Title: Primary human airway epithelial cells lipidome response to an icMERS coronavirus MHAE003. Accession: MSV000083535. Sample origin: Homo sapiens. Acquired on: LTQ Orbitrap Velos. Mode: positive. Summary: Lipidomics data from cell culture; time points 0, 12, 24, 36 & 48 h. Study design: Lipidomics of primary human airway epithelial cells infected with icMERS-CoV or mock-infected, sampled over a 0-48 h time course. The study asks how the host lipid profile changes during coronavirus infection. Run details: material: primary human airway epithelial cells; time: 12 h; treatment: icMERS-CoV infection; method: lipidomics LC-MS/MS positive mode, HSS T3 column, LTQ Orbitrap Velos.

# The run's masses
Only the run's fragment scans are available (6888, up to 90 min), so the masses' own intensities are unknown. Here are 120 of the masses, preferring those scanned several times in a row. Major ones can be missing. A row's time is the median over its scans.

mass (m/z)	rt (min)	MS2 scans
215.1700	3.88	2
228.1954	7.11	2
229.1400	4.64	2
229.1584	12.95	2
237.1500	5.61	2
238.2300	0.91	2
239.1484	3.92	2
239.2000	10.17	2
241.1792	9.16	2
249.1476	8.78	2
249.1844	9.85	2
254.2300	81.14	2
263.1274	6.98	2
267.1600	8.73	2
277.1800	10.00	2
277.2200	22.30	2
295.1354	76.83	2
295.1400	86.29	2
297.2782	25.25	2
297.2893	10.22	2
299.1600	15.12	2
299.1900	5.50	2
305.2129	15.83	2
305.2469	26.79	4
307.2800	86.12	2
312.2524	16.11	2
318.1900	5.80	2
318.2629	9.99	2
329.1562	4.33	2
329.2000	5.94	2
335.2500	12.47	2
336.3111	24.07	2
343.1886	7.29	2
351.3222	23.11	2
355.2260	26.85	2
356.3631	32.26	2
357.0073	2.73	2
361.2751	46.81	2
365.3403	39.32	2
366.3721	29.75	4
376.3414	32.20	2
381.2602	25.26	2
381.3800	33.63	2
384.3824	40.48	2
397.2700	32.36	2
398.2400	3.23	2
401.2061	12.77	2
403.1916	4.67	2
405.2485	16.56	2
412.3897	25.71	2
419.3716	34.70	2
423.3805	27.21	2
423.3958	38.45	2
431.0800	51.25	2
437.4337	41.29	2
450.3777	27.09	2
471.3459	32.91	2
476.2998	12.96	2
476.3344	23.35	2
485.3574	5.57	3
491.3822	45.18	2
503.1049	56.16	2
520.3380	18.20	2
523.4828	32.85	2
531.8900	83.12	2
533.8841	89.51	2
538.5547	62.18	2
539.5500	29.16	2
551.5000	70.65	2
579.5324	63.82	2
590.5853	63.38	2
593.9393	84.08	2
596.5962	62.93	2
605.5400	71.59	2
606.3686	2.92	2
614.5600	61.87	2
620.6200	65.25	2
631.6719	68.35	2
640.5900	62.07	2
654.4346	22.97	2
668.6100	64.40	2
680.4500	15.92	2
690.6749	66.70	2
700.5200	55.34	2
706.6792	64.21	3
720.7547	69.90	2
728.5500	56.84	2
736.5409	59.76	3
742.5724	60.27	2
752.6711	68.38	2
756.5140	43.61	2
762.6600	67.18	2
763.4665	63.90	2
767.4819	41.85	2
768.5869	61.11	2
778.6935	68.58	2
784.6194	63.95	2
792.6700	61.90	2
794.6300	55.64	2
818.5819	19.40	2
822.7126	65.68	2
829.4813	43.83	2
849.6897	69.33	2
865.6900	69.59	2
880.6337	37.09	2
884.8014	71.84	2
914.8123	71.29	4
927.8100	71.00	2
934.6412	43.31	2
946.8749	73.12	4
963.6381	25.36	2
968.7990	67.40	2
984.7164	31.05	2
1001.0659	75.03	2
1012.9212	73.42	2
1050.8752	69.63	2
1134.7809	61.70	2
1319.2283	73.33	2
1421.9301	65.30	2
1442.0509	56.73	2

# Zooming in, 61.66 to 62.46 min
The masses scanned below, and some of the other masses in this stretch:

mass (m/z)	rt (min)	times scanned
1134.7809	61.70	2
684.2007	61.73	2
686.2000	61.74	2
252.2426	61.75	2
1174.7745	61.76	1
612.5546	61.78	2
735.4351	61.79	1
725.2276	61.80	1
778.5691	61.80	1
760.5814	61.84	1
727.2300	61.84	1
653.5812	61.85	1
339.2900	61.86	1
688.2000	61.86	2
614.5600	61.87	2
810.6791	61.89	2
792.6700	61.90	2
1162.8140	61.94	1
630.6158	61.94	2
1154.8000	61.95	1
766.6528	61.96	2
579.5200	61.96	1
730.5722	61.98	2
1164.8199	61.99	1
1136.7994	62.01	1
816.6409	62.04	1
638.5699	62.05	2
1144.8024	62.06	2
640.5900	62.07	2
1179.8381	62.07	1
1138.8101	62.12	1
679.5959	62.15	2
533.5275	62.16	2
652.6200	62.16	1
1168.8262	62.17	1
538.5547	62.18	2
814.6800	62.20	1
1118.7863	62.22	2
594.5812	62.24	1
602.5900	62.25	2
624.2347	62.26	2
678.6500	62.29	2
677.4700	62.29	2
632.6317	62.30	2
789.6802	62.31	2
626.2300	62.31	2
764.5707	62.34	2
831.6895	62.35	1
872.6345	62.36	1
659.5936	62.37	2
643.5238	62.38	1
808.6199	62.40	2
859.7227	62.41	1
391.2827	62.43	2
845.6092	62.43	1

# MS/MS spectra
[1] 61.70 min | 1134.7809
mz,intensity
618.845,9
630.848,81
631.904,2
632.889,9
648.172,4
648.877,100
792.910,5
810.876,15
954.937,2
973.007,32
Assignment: Composition C60H112NO18+; not identified further. A better scan would help confirm this. Much of the strong signal is not assigned to this ion.

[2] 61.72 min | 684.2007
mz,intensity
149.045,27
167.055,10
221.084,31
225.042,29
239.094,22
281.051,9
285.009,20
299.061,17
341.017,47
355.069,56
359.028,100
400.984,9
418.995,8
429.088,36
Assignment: Reads as siloxane background ion. Confidence 0.95.

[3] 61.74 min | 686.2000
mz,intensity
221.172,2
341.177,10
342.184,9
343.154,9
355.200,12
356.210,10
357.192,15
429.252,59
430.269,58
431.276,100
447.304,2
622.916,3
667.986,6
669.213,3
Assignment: Reads as siloxane background ion. A better scan would help confirm this. Confidence 0.93.

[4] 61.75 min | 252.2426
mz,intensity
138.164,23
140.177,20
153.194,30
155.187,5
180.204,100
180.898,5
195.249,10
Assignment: Composition C15H30N3+; not identified further. A better scan would help confirm this. Much of the strong signal is not assigned to this ion.

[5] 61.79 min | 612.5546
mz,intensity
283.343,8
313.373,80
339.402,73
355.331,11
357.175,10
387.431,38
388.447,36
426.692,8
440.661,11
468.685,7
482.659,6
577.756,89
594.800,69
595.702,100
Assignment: Tentative composition C37H74NO5+. Much of the strong signal is not assigned to this ion.

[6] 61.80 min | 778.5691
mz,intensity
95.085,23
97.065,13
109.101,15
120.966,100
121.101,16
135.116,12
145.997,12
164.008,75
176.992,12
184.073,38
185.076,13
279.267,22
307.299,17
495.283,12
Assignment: Tentative composition C43H82NNaO7P+. Confidence 0.87.
Annotated peaks: 495.283: C25H45NaO6P+; 307.299: C21H39O+; 279.267: C19H35O+; 176.992: C3H7NaO5P+; 164.008: C2H8NNaO4P+; 145.997: C2H6NNaO3P+; 135.116: C10H15+; 121.101: C9H13+; 109.101: C8H13+; 97.065: C6H9O+; 95.085: C7H11+

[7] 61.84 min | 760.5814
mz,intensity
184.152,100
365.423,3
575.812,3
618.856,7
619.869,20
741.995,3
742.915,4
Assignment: Tentative composition C42H83NO8P+. A better scan would help confirm this. Much of the strong signal is not assigned to this ion.

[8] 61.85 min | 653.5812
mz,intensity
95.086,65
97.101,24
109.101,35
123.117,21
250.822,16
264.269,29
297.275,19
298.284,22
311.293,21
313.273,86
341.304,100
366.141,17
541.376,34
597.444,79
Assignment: Composition C39H77N2O5+; not identified further. This ion alone may not settle the call. Confidence 0.95.
Annotated peaks: 341.304: C21H41O3+; 313.273: C19H37O3+; 311.293: C20H39O2+; 264.269: C18H34N+; 123.117: C9H15+; 109.101: C8H13+; 97.101: C7H13+; 95.086: C7H11+

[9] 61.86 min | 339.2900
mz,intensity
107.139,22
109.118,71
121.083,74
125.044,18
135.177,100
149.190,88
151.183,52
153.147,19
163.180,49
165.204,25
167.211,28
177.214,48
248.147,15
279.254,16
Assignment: Tentative composition C21H39O3+. A better scan would help confirm this. Much of the strong signal is not assigned to this ion.

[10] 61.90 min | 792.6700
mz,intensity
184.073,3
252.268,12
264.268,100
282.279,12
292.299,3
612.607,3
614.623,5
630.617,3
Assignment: Likely the lipid HexCer 42:2;O2 (C48H91NO8, [M+H-H2O]+). Confidence 0.82.
Annotated peaks: 614.623: C42H80NO+ (C6H10O6 lost); 282.279: C18H36NO+; 264.268: C18H34N+; 252.268: C17H34N+

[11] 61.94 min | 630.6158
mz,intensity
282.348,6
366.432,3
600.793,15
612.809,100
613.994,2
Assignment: Composition C42H80NO2+; not identified further. A better scan would help confirm this. Much of the strong signal is not assigned to this ion.

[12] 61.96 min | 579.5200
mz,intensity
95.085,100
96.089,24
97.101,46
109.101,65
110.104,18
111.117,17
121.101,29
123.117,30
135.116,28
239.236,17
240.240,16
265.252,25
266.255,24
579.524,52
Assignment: Low-mass fragments fit 135.116 C10H15+, 123.117 C9H15+, 121.101 C9H13+, 111.117 C8H15+, 109.101 C8H13+, 97.101 C7H13+, 95.085 C7H11+.

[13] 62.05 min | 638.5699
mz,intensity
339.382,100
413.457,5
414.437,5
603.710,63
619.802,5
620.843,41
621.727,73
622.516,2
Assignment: Composition C39H76NO5+; not identified further. A better scan would help confirm this. Much of the strong signal is not assigned to this ion.

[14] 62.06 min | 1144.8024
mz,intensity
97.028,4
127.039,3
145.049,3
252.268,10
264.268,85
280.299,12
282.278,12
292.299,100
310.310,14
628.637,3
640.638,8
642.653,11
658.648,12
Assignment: Tentative composition C62H114NO17+. Confidence 0.76.
Annotated peaks: 658.648: C44H84NO2+; 642.653: C44H84NO+; 640.638: C44H82NO+; 310.310: C20H40NO+; 292.299: C20H38N+; 282.278: C18H36NO+; 280.299: C19H38N+; 264.268: C18H34N+; 252.268: C17H34N+; 97.028: C5H5O2+

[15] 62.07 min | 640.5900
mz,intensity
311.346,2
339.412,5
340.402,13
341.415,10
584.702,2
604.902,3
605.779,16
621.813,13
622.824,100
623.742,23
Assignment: Composition C39H78NO5+; not identified further. A better scan would help confirm this. Much of the strong signal is not assigned to this ion.

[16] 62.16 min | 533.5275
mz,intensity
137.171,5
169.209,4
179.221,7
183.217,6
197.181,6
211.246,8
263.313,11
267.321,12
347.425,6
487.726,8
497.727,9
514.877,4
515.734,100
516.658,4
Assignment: Composition C36H69O2+; not identified further. A better scan would help confirm this. Much of the strong signal is not assigned to this ion.

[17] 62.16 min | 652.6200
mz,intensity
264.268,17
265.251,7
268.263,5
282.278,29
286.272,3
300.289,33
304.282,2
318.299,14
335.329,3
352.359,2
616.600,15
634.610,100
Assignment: Tentatively the lipid Cer 41:1;O3 (C41H81NO4, [M+H]+). Confidence 0.54.
Annotated peaks: 634.610: C41H80NO3+ (H2O lost); 616.600: C41H78NO2+ (2 H2O lost); 318.299: C18H40NO3+; 300.289: C18H38NO2+; 282.278: C18H36NO+; 268.263: C17H34NO+; 265.251: C18H33O+; 264.268: C18H34N+

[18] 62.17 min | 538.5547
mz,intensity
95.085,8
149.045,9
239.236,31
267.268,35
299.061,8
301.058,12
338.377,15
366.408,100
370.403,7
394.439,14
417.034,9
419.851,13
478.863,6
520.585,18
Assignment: Likely formula C35H71NO2 ([M+H]+, ion C35H72NO2+). Confidence 0.78.
Annotated peaks: 394.439: C27H56N+ (C8H16O2 lost); 370.403: C24H52NO+ (C11H20O lost); 366.408: C25H52N+ (C10H20O2 lost); 338.377: C23H48N+; 267.268: C18H35O+; 239.236: C16H31O+; 95.085: C7H11+

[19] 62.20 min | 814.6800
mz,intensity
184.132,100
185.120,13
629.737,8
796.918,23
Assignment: Tentatively the lipid SM 41:3;O2 (C46H89N2O6P, [M+NH4]+). A better scan would help confirm this. Confidence 0.64.
Annotated peaks: 184.132: C10H18NO2+

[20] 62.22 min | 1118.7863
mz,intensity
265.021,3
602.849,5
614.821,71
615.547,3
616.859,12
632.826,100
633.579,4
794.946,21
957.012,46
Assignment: Composition C60H112NO17+; not identified further. A better scan would help confirm this. Much of the strong signal is not assigned to this ion.

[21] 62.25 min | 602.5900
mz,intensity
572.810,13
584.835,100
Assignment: Reads as inorganic or metal-containing ion. A better scan would help confirm this. Confidence 0.78.

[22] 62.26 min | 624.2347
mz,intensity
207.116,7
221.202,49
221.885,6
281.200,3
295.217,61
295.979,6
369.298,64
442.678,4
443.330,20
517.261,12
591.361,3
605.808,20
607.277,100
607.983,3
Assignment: Reads as siloxane background ion. A better scan would help confirm this. Confidence 0.93.

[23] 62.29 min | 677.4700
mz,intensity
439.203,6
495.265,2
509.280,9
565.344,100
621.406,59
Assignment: Tentative composition C43H66O4P+. Confidence 0.52.
Annotated peaks: 621.406: C39H58O4P+ (C4H8 lost); 565.344: C35H50O4P+ (C8H16 lost); 509.280: C31H42O4P+ (C12H24 lost); 439.203: C26H32O4P+

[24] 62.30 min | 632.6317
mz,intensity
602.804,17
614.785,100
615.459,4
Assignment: Composition C42H82NO2+; not identified further. A better scan would help confirm this. Much of the strong signal is not assigned to this ion.

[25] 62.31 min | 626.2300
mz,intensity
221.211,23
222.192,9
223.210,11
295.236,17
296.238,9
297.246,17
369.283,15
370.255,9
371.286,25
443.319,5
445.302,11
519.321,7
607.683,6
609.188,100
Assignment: Reads as siloxane background ion. A better scan would help confirm this. Confidence 0.93.

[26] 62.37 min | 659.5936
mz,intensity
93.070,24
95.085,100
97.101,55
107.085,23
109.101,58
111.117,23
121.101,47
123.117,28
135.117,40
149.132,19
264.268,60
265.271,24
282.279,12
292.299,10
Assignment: Tentative composition C43H79O4+.
Annotated peaks: 149.132: C11H17+; 135.117: C10H15+; 123.117: C9H15+; 121.101: C9H13+; 111.117: C8H15+; 109.101: C8H13+; 107.085: C8H11+; 97.101: C7H13+; 95.085: C7H11+; 93.070: C7H9+

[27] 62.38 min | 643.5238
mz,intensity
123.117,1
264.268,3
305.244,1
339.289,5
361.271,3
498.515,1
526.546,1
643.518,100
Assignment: Low-mass fragments fit 123.117 C9H15+. Ranked ion formulas (unconfirmed): C36H71N2O7+, score 0.43.

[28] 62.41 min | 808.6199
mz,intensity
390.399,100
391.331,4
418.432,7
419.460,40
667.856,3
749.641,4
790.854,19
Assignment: Tentative composition C47H87NO7P+. Much of the strong signal is not assigned to this ion.

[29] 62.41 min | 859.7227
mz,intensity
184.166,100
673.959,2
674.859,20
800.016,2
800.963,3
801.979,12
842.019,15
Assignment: Tentative composition C49H100N2O7P+. A better scan would help confirm this. Much of the strong signal is not assigned to this ion.

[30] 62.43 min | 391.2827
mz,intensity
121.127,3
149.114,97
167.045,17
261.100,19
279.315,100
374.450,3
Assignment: Composition C24H39O4+; not identified further. A better scan would help confirm this. Much of the strong signal is not assigned to this ion.

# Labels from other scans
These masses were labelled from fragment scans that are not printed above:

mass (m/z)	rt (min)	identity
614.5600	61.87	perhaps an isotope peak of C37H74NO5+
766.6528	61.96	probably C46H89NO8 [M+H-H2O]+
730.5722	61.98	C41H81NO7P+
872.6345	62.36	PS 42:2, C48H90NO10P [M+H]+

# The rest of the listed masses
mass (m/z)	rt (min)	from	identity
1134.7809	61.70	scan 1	probably C60H112NO18+ (the spectrum may be mixed)
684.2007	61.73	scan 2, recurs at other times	probably a siloxane background ion (perhaps background, or a peak's tail)
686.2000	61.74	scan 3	probably a siloxane background ion
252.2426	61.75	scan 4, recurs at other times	probably C15H30N3+ (the spectrum may be mixed) (perhaps background, or a peak's tail)
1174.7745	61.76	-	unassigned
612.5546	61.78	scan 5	tentatively C37H74NO5+ (the spectrum may be mixed)
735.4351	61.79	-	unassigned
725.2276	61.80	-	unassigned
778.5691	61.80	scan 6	tentatively C43H82NNaO7P+
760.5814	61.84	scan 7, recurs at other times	tentatively C42H83NO8P+ (the spectrum may be mixed) (perhaps background, or a peak's tail)
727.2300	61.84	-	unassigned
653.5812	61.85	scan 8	probably C39H77N2O5+
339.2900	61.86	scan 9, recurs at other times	tentatively C21H39O3+ (the spectrum may be mixed) (perhaps background, or a peak's tail)
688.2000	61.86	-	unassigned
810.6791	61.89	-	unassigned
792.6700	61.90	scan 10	likely HexCer 42:2;O2, C48H91NO8 [M+H-H2O]+
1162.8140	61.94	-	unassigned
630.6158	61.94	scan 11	probably C42H80NO2+ (the spectrum may be mixed)
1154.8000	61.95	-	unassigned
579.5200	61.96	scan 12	unassigned
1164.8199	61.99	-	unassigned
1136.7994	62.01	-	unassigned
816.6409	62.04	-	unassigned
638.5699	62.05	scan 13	probably C39H76NO5+ (the spectrum may be mixed)
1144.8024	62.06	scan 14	tentatively C62H114NO17+
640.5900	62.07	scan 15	probably C39H78NO5+ (the spectrum may be mixed)
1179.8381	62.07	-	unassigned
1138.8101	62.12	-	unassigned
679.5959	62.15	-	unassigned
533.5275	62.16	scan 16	probably C36H69O2+ (the spectrum may be mixed)
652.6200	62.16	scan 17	tentatively Cer 41:1;O3, C41H81NO4 [M+H]+
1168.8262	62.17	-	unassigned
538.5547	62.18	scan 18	probably C35H71NO2 [M+H]+
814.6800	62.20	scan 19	tentatively SM 41:3;O2, C46H89N2O6P [M+NH4]+
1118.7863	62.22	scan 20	probably C60H112NO17+ (the spectrum may be mixed)
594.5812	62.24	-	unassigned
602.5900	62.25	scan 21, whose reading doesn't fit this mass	unassigned
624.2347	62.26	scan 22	probably a siloxane background ion
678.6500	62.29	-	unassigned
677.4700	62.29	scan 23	tentatively C43H66O4P+
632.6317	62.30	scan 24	probably C42H82NO2+ (the spectrum may be mixed)
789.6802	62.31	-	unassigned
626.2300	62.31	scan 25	probably a siloxane background ion
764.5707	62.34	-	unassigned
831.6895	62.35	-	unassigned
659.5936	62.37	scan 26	tentatively C43H79O4+
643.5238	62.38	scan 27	unassigned
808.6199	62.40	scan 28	tentatively C47H87NO7P+ (the spectrum may be mixed)
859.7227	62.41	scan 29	tentatively C49H100N2O7P+ (the spectrum may be mixed)
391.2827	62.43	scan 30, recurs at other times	probably C24H39O4+ (the spectrum may be mixed) (perhaps background, or a peak's tail)
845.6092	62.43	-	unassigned